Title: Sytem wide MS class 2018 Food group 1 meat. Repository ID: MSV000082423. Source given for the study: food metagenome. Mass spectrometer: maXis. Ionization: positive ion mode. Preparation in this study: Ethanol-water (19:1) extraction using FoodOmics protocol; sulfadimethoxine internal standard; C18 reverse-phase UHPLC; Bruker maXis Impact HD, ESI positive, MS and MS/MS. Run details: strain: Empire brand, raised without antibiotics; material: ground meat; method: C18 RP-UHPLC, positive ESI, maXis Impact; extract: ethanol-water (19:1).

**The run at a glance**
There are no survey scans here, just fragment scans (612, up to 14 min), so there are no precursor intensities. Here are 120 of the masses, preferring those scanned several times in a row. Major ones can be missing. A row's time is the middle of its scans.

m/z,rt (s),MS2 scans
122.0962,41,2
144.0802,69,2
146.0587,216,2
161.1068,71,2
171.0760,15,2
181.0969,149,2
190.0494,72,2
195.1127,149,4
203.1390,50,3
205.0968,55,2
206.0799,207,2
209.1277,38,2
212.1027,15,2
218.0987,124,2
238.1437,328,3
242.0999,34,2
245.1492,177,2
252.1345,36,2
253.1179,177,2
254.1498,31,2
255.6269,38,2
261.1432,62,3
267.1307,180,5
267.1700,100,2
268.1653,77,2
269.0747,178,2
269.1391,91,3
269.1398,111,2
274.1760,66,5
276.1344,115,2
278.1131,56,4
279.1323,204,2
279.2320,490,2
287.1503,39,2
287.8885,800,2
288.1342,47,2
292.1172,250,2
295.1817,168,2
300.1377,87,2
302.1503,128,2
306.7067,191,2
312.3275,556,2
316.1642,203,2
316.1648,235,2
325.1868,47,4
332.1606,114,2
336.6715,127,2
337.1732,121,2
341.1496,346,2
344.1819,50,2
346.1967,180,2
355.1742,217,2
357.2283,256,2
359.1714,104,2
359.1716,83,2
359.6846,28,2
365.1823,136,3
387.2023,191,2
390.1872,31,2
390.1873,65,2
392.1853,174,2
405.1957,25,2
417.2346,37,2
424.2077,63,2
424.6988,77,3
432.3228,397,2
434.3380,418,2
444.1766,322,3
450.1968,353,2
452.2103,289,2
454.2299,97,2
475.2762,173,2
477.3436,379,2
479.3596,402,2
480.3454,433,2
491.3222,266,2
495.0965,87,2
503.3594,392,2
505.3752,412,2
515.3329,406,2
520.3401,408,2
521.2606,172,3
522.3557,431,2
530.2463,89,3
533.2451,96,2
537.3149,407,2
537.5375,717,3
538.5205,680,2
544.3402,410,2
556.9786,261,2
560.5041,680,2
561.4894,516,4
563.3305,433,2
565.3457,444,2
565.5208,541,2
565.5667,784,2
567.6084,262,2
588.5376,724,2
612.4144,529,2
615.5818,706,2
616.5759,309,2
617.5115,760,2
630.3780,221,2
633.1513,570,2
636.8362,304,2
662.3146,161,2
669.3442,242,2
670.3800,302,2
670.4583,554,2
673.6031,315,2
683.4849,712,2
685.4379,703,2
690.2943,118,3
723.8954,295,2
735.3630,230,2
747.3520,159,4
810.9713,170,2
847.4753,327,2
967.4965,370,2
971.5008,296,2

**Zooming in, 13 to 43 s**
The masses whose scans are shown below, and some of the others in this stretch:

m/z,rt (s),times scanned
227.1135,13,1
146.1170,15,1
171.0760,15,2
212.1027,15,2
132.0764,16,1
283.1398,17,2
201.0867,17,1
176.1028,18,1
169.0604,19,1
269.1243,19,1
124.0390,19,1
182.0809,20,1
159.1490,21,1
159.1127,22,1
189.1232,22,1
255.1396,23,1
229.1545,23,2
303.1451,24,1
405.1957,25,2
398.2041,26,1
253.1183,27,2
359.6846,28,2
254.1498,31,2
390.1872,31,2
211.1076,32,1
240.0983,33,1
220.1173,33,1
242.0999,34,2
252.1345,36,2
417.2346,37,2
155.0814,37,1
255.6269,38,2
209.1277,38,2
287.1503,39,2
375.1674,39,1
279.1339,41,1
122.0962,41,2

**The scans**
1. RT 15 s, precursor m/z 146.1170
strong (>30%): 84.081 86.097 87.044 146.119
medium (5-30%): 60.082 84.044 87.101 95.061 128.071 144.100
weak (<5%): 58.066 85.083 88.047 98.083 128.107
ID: The ion is C7H16NO2+.
Peaks:
- 128.107: C7H14NO+ (loss of H2O)
- 87.044: C4H7O2+ (loss of C3H9N)
- 86.097: C5H12N+ (loss of C2H4O2)
- 84.081: C5H10N+ (loss of C2H6O2)
- 84.044: C4H6NO+

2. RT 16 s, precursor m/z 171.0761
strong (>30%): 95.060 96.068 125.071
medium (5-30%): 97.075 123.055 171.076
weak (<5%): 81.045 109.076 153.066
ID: [M+H]+ of C7H10N2O3; best candidate, uncertain: 1-methyl-5-imidazolelactic acid, Cn1cncc1CC(O)C(=O)O.
Peaks:
- 171.076: C7H11N2O3+ (precursor)
- 153.066: C7H9N2O2+ (loss of H2O)
- 125.071: C6H9N2O+ (loss of CH2O2)
- 123.055: C6H7N2O+ (loss of CH4O2)
- 109.076: C6H9N2+ (loss of CH2O3)
- 97.075: C5H9N2+ (loss of C2H2O3)
- 95.060: C5H7N2+ (loss of C2H4O3)
- 81.045: C4H5N2+ (loss of C3H6O3)
Candidates for C7H10N2O3 [M+H]+, with the chance of each:
- 1-methyl-5-imidazolelactic acid, Cn1cncc1CC(O)C(=O)O (0.63)
- 2-hydroxy-3-(1-methylimidazol-4-yl)propanoic acid, Cn1cnc(CC(O)C(=O)O)c1 (0.07)
- not listed (0.30)

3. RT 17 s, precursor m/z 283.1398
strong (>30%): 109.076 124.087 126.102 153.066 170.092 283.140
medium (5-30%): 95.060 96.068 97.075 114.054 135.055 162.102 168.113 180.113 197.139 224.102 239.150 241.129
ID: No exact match. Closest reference: Anserine, Cn1cncc1CC(NC(=O)CCN)C(=O)O ([M+H]+ 241.1295), shifted by +42.0106 (+C2H2O). 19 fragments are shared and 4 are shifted. So [M+H]+ of C12H18N4O4. Reads as an acetyl group added. Treat the relationship as a lead only.
Peaks:
- 283.140: C12H19N4O4+ (precursor)
- 241.129: C10H17N4O3+ (loss of C2H2O)
- 239.150: C11H19N4O2+ (loss of CO2)
- 224.102: C10H14N3O3+ (loss of C2H5NO)
- 197.139: C9H17N4O+ (loss of C3H2O3)
- 180.113: C9H14N3O+ (loss of C3H5NO3)
- 170.092: C7H12N3O2+ (loss of C5H7NO2)
- 168.113: C8H14N3O+ (loss of C4H5NO3)
- 153.066: C7H9N2O2+ (loss of C5H10N2O2)
- 135.055: C7H7N2O+ (loss of C5H12N2O3)
- 126.102: C6H12N3+ (loss of C6H7NO4)
- 124.087: C6H10N3+ (loss of C6H9NO4)
- 114.054: C5H8NO2+ (loss of C7H11N3O2)
- 109.076: C6H9N2+ (loss of C6H10N2O4)
- 97.075: C5H9N2+ (loss of C7H10N2O4)
- 95.060: C5H7N2+ (loss of C7H12N2O4)

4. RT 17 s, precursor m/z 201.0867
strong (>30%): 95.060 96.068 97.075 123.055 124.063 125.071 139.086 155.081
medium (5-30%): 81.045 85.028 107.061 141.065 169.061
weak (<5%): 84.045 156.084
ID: C8H13N2O4+; most likely C8H12N2O4 as [M+H]+. No structure assigned.
Peaks:
- 169.061: C7H9N2O3+ (loss of CH4O)
- 155.081: C7H11N2O2+ (loss of CH2O2)
- 141.065: C6H9N2O2+ (loss of C2H4O2)
- 139.086: C7H11N2O+ (loss of CH2O3)
- 125.071: C6H9N2O+ (loss of C2H4O3)
- 124.063: C6H8N2O+•
- 123.055: C6H7N2O+ (loss of C2H6O3)
- 107.061: C6H7N2+ (loss of C2H6O4)
- 95.060: C5H7N2+ (loss of C3H6O4)
- 85.028: C4H5O2+ (loss of C4H8N2O2)
- 81.045: C4H5N2+ (loss of C4H8O4)

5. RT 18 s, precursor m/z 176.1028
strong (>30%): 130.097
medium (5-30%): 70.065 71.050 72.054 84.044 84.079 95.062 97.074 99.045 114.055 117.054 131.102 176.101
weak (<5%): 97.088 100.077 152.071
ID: [M+H]+ of C6H13N3O3; best candidate, uncertain: 5-Guanidino-2-hydroxypentanoic acid, N=C(N)NCCCC(O)C(=O)O.
Peaks:
- 176.101: C6H14N3O3+ (precursor)
- 130.097: C5H12N3O+ (loss of CH2O2)
- 117.054: C5H9O3+ (loss of CH5N3)
- 114.055: C5H8NO2+ (loss of CH6N2O)
- 99.045: C5H7O2+ (loss of CH7N3O)
- 84.044: C4H6NO+ (loss of C2H8N2O2)
- 71.050: C4H7O+ (loss of C2H7N3O2)
- 70.065: C4H8N+ (loss of C2H6N2O3)
Candidates for C6H13N3O3 [M+H]+, with the chance of each:
- 5-Guanidino-2-hydroxypentanoic acid, N=C(N)NCCCC(O)C(=O)O (0.56)
- not listed (0.44)

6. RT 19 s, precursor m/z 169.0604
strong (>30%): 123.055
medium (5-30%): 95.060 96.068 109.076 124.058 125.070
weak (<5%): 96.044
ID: C7H9N2O3+; most likely C7H8N2O3 as [M+H]+. No structure assigned.
Peaks:
- 125.070: C6H9N2O+ (loss of CO2)
- 123.055: C6H7N2O+ (loss of CH2O2)
- 96.044: C5H6NO+ (loss of C2H3NO2)
- 95.060: C5H7N2+ (loss of C2H2O3)
Candidates for C7H8N2O3 [M+H]+, with the chance of each:
- 3-(1-methylimidazol-4-yl)-2-oxopropanoic acid, Cn1cnc(CC(=O)C(=O)O)c1 (0.16)
- not listed (0.84)

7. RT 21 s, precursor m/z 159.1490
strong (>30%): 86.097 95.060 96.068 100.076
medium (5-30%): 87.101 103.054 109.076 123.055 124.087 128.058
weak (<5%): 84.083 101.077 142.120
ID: C8H19N2O+; most likely C8H18N2O as [M+H]+. No structure assigned.
Peaks:
- 100.076: C5H10NO+ (loss of C3H9N)
- 86.097: C5H12N+ (loss of C3H7NO)

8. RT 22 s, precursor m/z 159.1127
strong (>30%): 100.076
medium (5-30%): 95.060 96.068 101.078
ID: C7H15N2O2+; most likely C7H14N2O2 as [M+H]+. No structure assigned.
Peaks:
- 100.076: C5H10NO+ (loss of C2H5NO)
- 95.060: C5H7N2+
Candidates for C7H14N2O2 [M+H]+, with the chance of each:
- N-(3-acetamidopropyl)acetamide, CC(=O)NCCCNC(C)=O (0.32)
- CC(=O)C(=O)NCCCCN (in silico) (0.03)
- not listed (0.65)

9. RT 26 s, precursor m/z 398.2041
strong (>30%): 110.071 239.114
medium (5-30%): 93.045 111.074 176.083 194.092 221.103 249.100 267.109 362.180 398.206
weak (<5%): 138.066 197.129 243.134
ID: [M+H]+ of C17H27N5O6; a weak lead is CC(C)CC(NC(=O)C(CCC(=O)O)NC(=O)C(N)Cc1cnc[nH]1)C(=O)O or something close to it.
Peaks:
- 398.206: C17H28N5O6+ (precursor)
- 362.180: C17H24N5O4+ (loss of 2 H2O)
- 267.109: C11H15N4O4+ (loss of C6H13NO2)
- 243.134: C11H19N2O4+ (loss of C6H9N3O2)
- 239.114: C10H15N4O3+ (loss of C7H13NO3)
- 197.129: C10H17N2O2+
- 194.092: C9H12N3O2+
- 138.066: C6H8N3O+
- 110.071: C5H8N3+
- 93.045: C5H5N2+

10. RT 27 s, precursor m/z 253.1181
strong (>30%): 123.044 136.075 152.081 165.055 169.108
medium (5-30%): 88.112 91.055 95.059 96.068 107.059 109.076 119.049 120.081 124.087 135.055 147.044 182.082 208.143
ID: C12H17N2O4+; most likely C12H16N2O4 as [M+H]+. No structure assigned.
Peaks:
- 182.082: C9H12NO3+ (loss of C3H5NO)
- 165.055: C9H9O3+ (loss of C3H8N2O)
- 147.044: C9H7O2+ (loss of C3H10N2O2)
- 136.075: C8H10NO+ (loss of C4H7NO3)
- 135.055: C7H7N2O+ (loss of C5H10O3)
- 123.044: C7H7O2+ (loss of C5H10N2O2)
- 120.081: C8H10N+ (loss of C4H7NO4)
- 119.049: C8H7O+ (loss of C4H10N2O3)
- 109.076: C6H9N2+ (loss of C6H8O4)
- 91.055: C7H7+ (loss of C5H10N2O4)
Candidates for C12H16N2O4 [M+H]+, with the chance of each:
- CC(N)C(=O)NC(Cc1ccc(O)cc1)C(=O)O (0.23)
- H-Beta-Ala-Tyr-OH, NCCC(=O)NC(Cc1ccc(O)cc1)C(=O)O (0.08)
- CNCC(=O)NC(Cc1ccc(O)cc1)C(=O)O (0.07)
- not listed (0.62)

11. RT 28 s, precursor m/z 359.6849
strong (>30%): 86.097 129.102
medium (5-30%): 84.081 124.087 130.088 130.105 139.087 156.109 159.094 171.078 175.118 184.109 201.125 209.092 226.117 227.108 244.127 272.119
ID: Small ions: 139.087 C7H11N2O+, 86.097 C5H12N+, 84.081 C5H10N+. Often a marker: 86.097 (leucine or isoleucine immonium), 84.081 (lysine or pipecolate immonium); isomers are possible.

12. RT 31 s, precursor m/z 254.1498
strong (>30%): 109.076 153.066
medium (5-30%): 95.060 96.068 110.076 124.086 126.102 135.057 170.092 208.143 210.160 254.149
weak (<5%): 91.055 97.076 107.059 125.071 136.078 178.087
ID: C12H20N3O3+; most likely C12H19N3O3 as [M+H]+. No structure assigned. Class: Carboxylic acids and derivatives.
Peaks:
- 254.149: C12H20N3O3+ (precursor)
- 210.160: C11H20N3O+ (loss of CO2)
- 208.143: C11H18N3O+ (loss of CH2O2)
- 178.087: C10H12NO2+ (loss of C2H8N2O)
- 170.092: C7H12N3O2+ (loss of C5H8O)
- 153.066: C7H9N2O2+ (loss of C5H11NO)
- 126.102: C6H12N3+ (loss of C6H8O3)
- 125.071: C6H9N2O+ (loss of C6H11NO2)
- 124.086: C6H10N3+ (loss of C6H10O3)
- 109.076: C6H9N2+ (loss of C6H11NO3)
- 97.076: C5H9N2+ (loss of C7H11NO3)
- 95.060: C5H7N2+ (loss of C7H13NO3)
Candidates for C12H19N3O3 [M+H]+, with the chance of each:
- CCCCC(=O)NC(Cc1cncn1C)C(=O)O (in silico) (0.17)
- CC(C)CC(=O)NC(Cc1cncn1C)C(=O)O (in silico) (0.07)
- not listed (0.76)

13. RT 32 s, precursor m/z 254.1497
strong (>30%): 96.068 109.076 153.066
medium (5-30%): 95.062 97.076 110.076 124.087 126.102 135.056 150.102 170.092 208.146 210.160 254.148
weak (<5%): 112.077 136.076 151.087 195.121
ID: C12H20N3O3+; most likely C12H19N3O3 as [M+H]+. No structure assigned.
Peaks:
- 254.148: C12H20N3O3+ (precursor)
- 210.160: C11H20N3O+ (loss of CO2)
- 170.092: C7H12N3O2+ (loss of C5H8O)
- 153.066: C7H9N2O2+ (loss of C5H11NO)
- 151.087: C8H11N2O+ (loss of C4H9NO2)
- 150.102: C8H12N3+ (loss of C4H8O3)
- 136.076: C8H10NO+ (loss of C4H10N2O2)
- 126.102: C6H12N3+ (loss of C6H8O3)
- 124.087: C6H10N3+ (loss of C6H10O3)
- 109.076: C6H9N2+ (loss of C6H11NO3)
- 97.076: C5H9N2+ (loss of C7H11NO3)
Candidates for C12H19N3O3 [M+H]+, with the chance of each:
- CCCCC(=O)NC(Cc1cncn1C)C(=O)O (in silico) (0.17)
- CC(C)CC(=O)NC(Cc1cncn1C)C(=O)O (in silico) (0.07)
- not listed (0.76)

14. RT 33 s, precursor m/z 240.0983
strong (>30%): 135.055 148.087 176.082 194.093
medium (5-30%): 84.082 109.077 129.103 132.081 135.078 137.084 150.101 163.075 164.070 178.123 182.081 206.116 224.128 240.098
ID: C10H14N3O4+; most likely C10H13N3O4 as [M+H]+. No structure assigned. Class: Carboxylic acids and derivatives.
Peaks:
- 240.098: C10H14N3O4+ (precursor)
- 194.093: C9H12N3O2+ (loss of CH2O2)
- 182.081: C9H12NO3+ (loss of CH2N2O)
- 176.082: C9H10N3O+ (loss of CH2O2 + H2O)
- 164.070: C9H10NO2+ (loss of CH4N2O2)
- 148.087: C8H10N3+ (loss of C2H4O4)
- 135.055: C7H7N2O+ (loss of C3H7NO3)
- 132.081: C9H10N+ (loss of CH4N2O4)
- 109.077: C6H9N2+ (loss of C4H5NO4)
- 84.082: C5H10N+ (loss of C5H4N2O4)

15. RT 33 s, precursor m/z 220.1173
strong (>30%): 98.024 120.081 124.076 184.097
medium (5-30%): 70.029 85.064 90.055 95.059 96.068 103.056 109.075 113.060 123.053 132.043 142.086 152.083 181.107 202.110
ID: Likely pantothenic acid, CC(C)(CO)C(O)C(=O)NCCC(=O)O (C9H17NO5, [M+H]+).
Peaks:
- 184.097: C9H14NO3+ (loss of 2 H2O)
- 181.107: C7H17O5+ (loss of C2HN)
- 142.086: C7H12NO2+ (loss of C2H6O3)
- 132.043: C8H6NO+
- 124.076: C7H10NO+
- 120.081: C8H10N+
- 113.060: C6H9O2+ (loss of C3H9NO3)
- 98.024: C4H4NO2+
- 90.055: C3H8NO2+ (loss of C6H10O3)
- 85.064: C5H9O+ (loss of C4H9NO4)
- 70.029: C3H4NO+ (loss of C6H14O4)
Candidates for C9H17NO5 [M+H]+, with the chance of each:
- pantothenic acid, CC(C)(CO)C(O)C(=O)NCCC(=O)O (0.82)
- 3-[(2,4-dihydroxy-4-methylpentanoyl)amino]propanoic acid, CC(C)(O)CC(O)C(=O)NCCC(=O)O (0.05)
- not listed (0.13)

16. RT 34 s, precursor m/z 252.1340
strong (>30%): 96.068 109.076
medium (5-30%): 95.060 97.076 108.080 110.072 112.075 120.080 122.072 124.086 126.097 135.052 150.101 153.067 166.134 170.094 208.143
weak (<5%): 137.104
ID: Tentative composition C12H18N3O3+. Another ion of the same compound would help confirm this.
Peaks:
- 166.134: C9H16N3+ (loss of C3H2O3)
- 150.101: C8H12N3+ (loss of C4H6O3)
- 122.072: C6H8N3+ (loss of C6H10O3)
- 120.080: C8H10N+ (loss of C4H8N2O3)
- 112.075: C6H10NO+ (loss of C6H8N2O2)
- 110.072: C5H8N3+ (loss of C7H10O3)
- 109.076: C6H9N2+ (loss of C6H9NO3)
- 108.080: C7H10N+ (loss of C5H8N2O3)
- 97.076: C5H9N2+ (loss of C7H9NO3)
- 95.060: C5H7N2+ (loss of C7H11NO3)

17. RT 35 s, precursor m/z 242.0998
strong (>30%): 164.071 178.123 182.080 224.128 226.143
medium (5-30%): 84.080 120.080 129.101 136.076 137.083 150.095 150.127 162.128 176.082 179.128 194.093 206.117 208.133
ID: Appears at about the same time as scan 15, and together they fit one molecule, C9H17NO5, as [M+H]+ there and [M+Na]+ here. The ion is then C9H17NNaO5+.

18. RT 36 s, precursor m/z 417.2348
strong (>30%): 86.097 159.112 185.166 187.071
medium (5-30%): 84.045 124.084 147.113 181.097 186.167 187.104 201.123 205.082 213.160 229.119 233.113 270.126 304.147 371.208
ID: C18H33N4O7+; most likely C18H32N4O7 as [M+H]+. No structure assigned.
Peaks:
- 233.113: C9H17N2O5+ (loss of C9H16N2O2)
- 229.119: C10H17N2O4+ (loss of C8H16N2O3)
- 213.160: C11H21N2O2+
- 205.082: C7H13N2O5+
- 201.123: C9H17N2O3+
- 187.071: C7H11N2O4+
- 181.097: C9H13N2O2+
- 159.112: C7H15N2O2+
- 147.113: C6H15N2O2+
- 86.097: C5H12N+

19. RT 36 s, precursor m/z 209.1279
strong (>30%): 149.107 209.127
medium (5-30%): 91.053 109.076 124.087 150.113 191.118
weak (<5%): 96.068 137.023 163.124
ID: The ion is C11H17N2O2+.
Peaks:
- 209.127: C11H17N2O2+ (precursor)
- 191.118: C11H15N2O+ (loss of H2O)
- 163.124: C10H15N2+ (loss of CH2O2)
- 149.107: C9H13N2+ (loss of C2H4O2)
- 109.076: C6H9N2+ (loss of C5H8O2)
- 91.053: C7H7+ (loss of C4H10N2O2)

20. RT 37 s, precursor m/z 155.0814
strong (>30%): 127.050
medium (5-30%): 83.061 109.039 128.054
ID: C7H11N2O2+; most likely C7H10N2O2 as [M+H]+. No structure assigned.
Peaks:
- 127.050: C5H7N2O2+ (loss of C2H4)
- 109.039: C5H5N2O+ (loss of C2H6O)
- 83.061: C4H7N2+ (loss of C3H4O2)
Candidates for C7H10N2O2 [M+H]+, with the chance of each:
- ethyl 5-methyl-1H-pyrazole-3-carboxylate, CCOC(=O)c1cc(C)[nH]n1 (0.09)
- ethyl 1-methylpyrazole-4-carboxylate, CCOC(=O)c1cnn(C)c1 (0.06)
- not listed (0.85)

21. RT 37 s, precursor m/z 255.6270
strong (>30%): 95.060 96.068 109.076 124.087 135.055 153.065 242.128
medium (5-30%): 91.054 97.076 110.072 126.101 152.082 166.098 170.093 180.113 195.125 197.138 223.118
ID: Not annotated.

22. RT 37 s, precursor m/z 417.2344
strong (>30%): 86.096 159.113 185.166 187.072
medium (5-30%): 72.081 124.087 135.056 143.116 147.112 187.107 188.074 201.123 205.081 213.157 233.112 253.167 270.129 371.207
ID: C18H33N4O7+; most likely C18H32N4O7 as [M+H]+. No structure assigned.
Peaks:
- 270.129: C8H20N3O7+ (loss of C10H13N)
- 253.167: C12H21N4O2+ (loss of C6H12O5)
- 233.112: C9H17N2O5+ (loss of C9H16N2O2)
- 205.081: C7H13N2O5+
- 201.123: C9H17N2O3+
- 187.107: C8H15N2O3+
- 187.072: C7H11N2O4+
- 159.113: C7H15N2O2+
- 147.112: C6H15N2O2+
- 135.056: C7H7N2O+
- 124.087: C6H10N3+
- 86.096: C5H12N+
- 72.081: C4H10N+

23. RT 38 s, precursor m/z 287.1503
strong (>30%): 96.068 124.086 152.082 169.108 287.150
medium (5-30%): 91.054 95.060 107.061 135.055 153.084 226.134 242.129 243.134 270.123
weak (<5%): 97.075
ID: C15H19N4O2+ fits the precursor's mass; [M+H]+ of C15H18N4O2. Structure not assigned.
Peaks:
- 287.150: C15H19N4O2+ (precursor)
- 270.123: C15H16N3O2+ (loss of NH3)
- 242.129: C14H16N3O+ (loss of CH3NO)
- 226.134: C14H16N3+ (loss of CH3NO2)
- 169.108: C7H13N4O+ (loss of C8H6O)
- 152.082: C7H10N3O+ (loss of C8H9NO)
- 135.055: C7H7N2O+ (loss of C8H12N2O)
- 124.086: C6H10N3+ (loss of C9H9NO2)
- 107.061: C6H7N2+ (loss of C9H12N2O2)
- 97.075: C5H9N2+ (loss of C10H10N2O2)
- 95.060: C5H7N2+ (loss of C10H12N2O2)
- 91.054: C7H7+ (loss of C8H12N4O2)

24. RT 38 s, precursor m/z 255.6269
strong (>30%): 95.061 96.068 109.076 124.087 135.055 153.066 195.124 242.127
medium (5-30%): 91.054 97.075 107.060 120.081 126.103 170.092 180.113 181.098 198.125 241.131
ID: Unknown.

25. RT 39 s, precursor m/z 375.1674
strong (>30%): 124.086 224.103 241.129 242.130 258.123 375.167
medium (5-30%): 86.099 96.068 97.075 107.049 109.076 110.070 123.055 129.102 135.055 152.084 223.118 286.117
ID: Small ions: 124.086 C6H10N3+, 109.076 C6H9N2+, 107.049 C7H7O+. Formula candidates: C18H23N4O5+, score 0.21.

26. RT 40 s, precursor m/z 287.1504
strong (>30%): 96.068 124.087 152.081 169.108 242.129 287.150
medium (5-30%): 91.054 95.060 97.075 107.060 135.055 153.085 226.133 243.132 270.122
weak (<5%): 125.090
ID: Mass differences fit CH3NO to 242.129. Formula candidates: C15H19N4O2+, score 0.88. Top candidate: [M+H]+ of C15H18N4O2. Under C15H19N4O2+: fragment formulas: 270.122 C15H16N3O2+, 242.129 C14H16N3O+, 226.133 C14H16N3+, 169.108 C7H13N4O+, 152.081 C7H10N3O+, 135.055 C7H7N2O+, 124.087 C6H10N3+, 107.060 C6H7N2+, 97.075 C5H9N2+, 95.060 C5H7N2+, 91.054 C7H7+.

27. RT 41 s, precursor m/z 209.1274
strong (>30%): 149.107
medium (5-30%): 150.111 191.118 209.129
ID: The ion is C11H17N2O2+.
Peaks:
- 209.129: C11H17N2O2+ (precursor)
- 191.118: C11H15N2O+ (loss of H2O)
- 149.107: C9H13N2+ (loss of C2H4O2)

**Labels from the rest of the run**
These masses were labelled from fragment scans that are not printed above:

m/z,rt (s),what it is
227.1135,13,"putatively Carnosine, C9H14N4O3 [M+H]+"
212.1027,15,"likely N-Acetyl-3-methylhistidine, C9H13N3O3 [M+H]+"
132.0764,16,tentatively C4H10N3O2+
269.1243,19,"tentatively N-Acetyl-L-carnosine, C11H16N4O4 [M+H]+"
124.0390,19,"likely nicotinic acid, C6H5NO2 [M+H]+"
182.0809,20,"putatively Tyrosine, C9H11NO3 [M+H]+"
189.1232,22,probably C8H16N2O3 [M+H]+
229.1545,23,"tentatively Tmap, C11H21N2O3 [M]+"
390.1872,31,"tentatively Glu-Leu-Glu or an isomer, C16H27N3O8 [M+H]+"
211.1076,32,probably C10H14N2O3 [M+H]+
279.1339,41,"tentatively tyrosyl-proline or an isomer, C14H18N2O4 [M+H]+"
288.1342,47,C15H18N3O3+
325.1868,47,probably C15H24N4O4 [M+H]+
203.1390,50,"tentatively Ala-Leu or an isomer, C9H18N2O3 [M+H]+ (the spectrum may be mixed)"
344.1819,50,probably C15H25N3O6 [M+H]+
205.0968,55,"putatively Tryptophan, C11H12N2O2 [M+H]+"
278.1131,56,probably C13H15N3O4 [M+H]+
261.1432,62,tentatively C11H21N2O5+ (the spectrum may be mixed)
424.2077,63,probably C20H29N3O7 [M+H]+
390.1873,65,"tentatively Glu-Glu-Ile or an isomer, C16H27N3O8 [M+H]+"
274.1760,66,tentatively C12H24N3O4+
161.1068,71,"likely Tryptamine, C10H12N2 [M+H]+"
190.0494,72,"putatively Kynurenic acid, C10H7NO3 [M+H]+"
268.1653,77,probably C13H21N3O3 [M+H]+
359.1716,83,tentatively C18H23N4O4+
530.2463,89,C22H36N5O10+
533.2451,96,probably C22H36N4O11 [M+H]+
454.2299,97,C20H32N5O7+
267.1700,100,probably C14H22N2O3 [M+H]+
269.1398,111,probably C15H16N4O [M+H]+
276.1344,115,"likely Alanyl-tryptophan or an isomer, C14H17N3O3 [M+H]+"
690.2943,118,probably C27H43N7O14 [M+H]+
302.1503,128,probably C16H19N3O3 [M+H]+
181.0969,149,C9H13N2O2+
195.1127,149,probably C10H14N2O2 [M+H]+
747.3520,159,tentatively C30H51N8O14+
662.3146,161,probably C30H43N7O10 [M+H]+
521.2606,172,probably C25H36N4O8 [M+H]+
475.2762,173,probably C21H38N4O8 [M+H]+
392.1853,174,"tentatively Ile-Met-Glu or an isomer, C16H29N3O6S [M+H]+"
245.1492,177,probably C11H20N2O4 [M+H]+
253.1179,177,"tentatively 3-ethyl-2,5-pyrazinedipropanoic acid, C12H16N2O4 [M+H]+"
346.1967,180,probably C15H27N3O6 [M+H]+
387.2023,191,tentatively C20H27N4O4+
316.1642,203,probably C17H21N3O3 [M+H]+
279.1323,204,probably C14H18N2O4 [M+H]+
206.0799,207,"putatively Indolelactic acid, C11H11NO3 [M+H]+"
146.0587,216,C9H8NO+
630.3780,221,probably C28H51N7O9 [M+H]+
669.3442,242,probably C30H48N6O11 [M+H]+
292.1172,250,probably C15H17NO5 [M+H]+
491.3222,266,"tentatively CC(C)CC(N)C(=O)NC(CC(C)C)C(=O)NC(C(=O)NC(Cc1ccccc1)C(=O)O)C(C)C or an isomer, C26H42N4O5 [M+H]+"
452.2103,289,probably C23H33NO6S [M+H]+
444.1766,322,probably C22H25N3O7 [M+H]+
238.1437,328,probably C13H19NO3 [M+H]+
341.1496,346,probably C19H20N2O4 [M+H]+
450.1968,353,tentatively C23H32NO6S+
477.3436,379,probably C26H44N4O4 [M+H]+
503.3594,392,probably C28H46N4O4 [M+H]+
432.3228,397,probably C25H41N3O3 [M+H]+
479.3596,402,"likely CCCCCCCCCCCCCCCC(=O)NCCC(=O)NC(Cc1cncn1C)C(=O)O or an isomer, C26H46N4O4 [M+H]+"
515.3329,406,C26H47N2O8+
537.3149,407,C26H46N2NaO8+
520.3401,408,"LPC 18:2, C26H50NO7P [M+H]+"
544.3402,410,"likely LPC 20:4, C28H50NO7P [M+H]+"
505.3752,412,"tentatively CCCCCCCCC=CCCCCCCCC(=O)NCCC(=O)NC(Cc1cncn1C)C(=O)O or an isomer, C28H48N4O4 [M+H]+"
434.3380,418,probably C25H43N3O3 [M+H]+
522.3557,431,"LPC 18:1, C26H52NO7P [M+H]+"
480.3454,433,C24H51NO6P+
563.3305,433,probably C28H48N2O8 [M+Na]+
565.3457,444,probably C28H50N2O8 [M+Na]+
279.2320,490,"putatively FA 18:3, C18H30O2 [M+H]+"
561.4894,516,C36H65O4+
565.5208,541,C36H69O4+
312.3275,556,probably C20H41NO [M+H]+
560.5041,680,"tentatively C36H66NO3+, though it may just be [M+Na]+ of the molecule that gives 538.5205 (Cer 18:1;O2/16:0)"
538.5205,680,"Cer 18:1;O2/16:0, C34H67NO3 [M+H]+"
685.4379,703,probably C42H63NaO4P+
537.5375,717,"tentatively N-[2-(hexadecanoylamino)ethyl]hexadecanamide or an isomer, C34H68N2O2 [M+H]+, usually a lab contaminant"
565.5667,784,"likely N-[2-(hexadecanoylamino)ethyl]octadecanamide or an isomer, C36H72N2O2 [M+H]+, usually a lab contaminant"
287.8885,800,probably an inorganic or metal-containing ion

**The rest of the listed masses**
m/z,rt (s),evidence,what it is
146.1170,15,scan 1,C7H16NO2+
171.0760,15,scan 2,"tentatively 1-methyl-5-imidazolelactic acid, C7H10N2O3 [M+H]+"
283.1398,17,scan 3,probably C12H18N4O4 [M+H]+
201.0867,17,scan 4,probably C8H12N2O4 [M+H]+
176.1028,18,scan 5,"tentatively 5-Guanidino-2-hydroxypentanoic acid, C6H13N3O3 [M+H]+"
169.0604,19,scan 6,probably C7H8N2O3 [M+H]+
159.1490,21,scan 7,probably C8H18N2O [M+H]+
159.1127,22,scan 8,probably C7H14N2O2 [M+H]+
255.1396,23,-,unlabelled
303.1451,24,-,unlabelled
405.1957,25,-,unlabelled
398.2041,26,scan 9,"tentatively CC(C)CC(NC(=O)C(CCC(=O)O)NC(=O)C(N)Cc1cnc[nH]1)C(=O)O or an isomer, C17H27N5O6 [M+H]+"
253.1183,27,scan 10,probably C12H16N2O4 [M+H]+
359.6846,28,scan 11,unlabelled
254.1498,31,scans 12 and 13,probably C12H19N3O3 [M+H]+
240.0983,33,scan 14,probably C10H13N3O4 [M+H]+
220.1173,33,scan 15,"likely pantothenic acid, C9H17NO5 [M+H]+"
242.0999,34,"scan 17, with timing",probably [M+Na]+ of the molecule that gives 220.1173 (likely pantothenic acid)
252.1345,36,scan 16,tentatively C12H18N3O3+
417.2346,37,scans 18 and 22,probably C18H32N4O7 [M+H]+
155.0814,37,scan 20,probably C7H10N2O2 [M+H]+
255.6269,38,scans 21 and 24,unlabelled
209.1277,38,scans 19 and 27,C11H17N2O2+
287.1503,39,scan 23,probably C15H18N4O2 [M+H]+
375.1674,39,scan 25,unlabelled
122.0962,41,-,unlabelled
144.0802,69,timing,probably [M+H-NH3]+ of the molecule that gives 161.1068 (likely Tryptamine)
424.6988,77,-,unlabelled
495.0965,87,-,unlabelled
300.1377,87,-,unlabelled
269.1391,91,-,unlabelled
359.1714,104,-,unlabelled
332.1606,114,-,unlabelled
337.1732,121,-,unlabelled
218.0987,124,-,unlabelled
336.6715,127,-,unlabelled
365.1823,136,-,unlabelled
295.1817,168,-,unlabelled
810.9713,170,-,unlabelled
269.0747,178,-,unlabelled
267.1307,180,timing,probably [M+Na]+ of the molecule that gives 245.1492 (C11H20N2O4)
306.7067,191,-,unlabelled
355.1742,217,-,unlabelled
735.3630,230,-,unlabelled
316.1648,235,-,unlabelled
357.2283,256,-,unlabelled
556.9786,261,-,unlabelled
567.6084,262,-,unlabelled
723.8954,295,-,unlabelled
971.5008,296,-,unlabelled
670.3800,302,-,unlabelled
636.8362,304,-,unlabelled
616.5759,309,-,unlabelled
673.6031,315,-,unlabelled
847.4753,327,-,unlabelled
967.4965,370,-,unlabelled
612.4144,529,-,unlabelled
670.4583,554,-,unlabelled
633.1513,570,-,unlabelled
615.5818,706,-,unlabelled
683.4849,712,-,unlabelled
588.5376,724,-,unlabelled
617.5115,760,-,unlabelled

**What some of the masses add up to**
- At 33 s, 2 masses probably come from one molecule, likely pantothenic acid (C9H17NO5): 220.1173 [M+H]+ and 242.0999 [M+Na]+.
- At 71 s, 2 masses probably come from one molecule, likely Tryptamine (C10H12N2): 161.1068 [M+H]+ and 144.0802 [M+H-NH3]+.
- At 177 s, 2 masses probably come from one molecule, C11H20N2O4: 245.1492 [M+H]+ and 267.1307 [M+Na]+.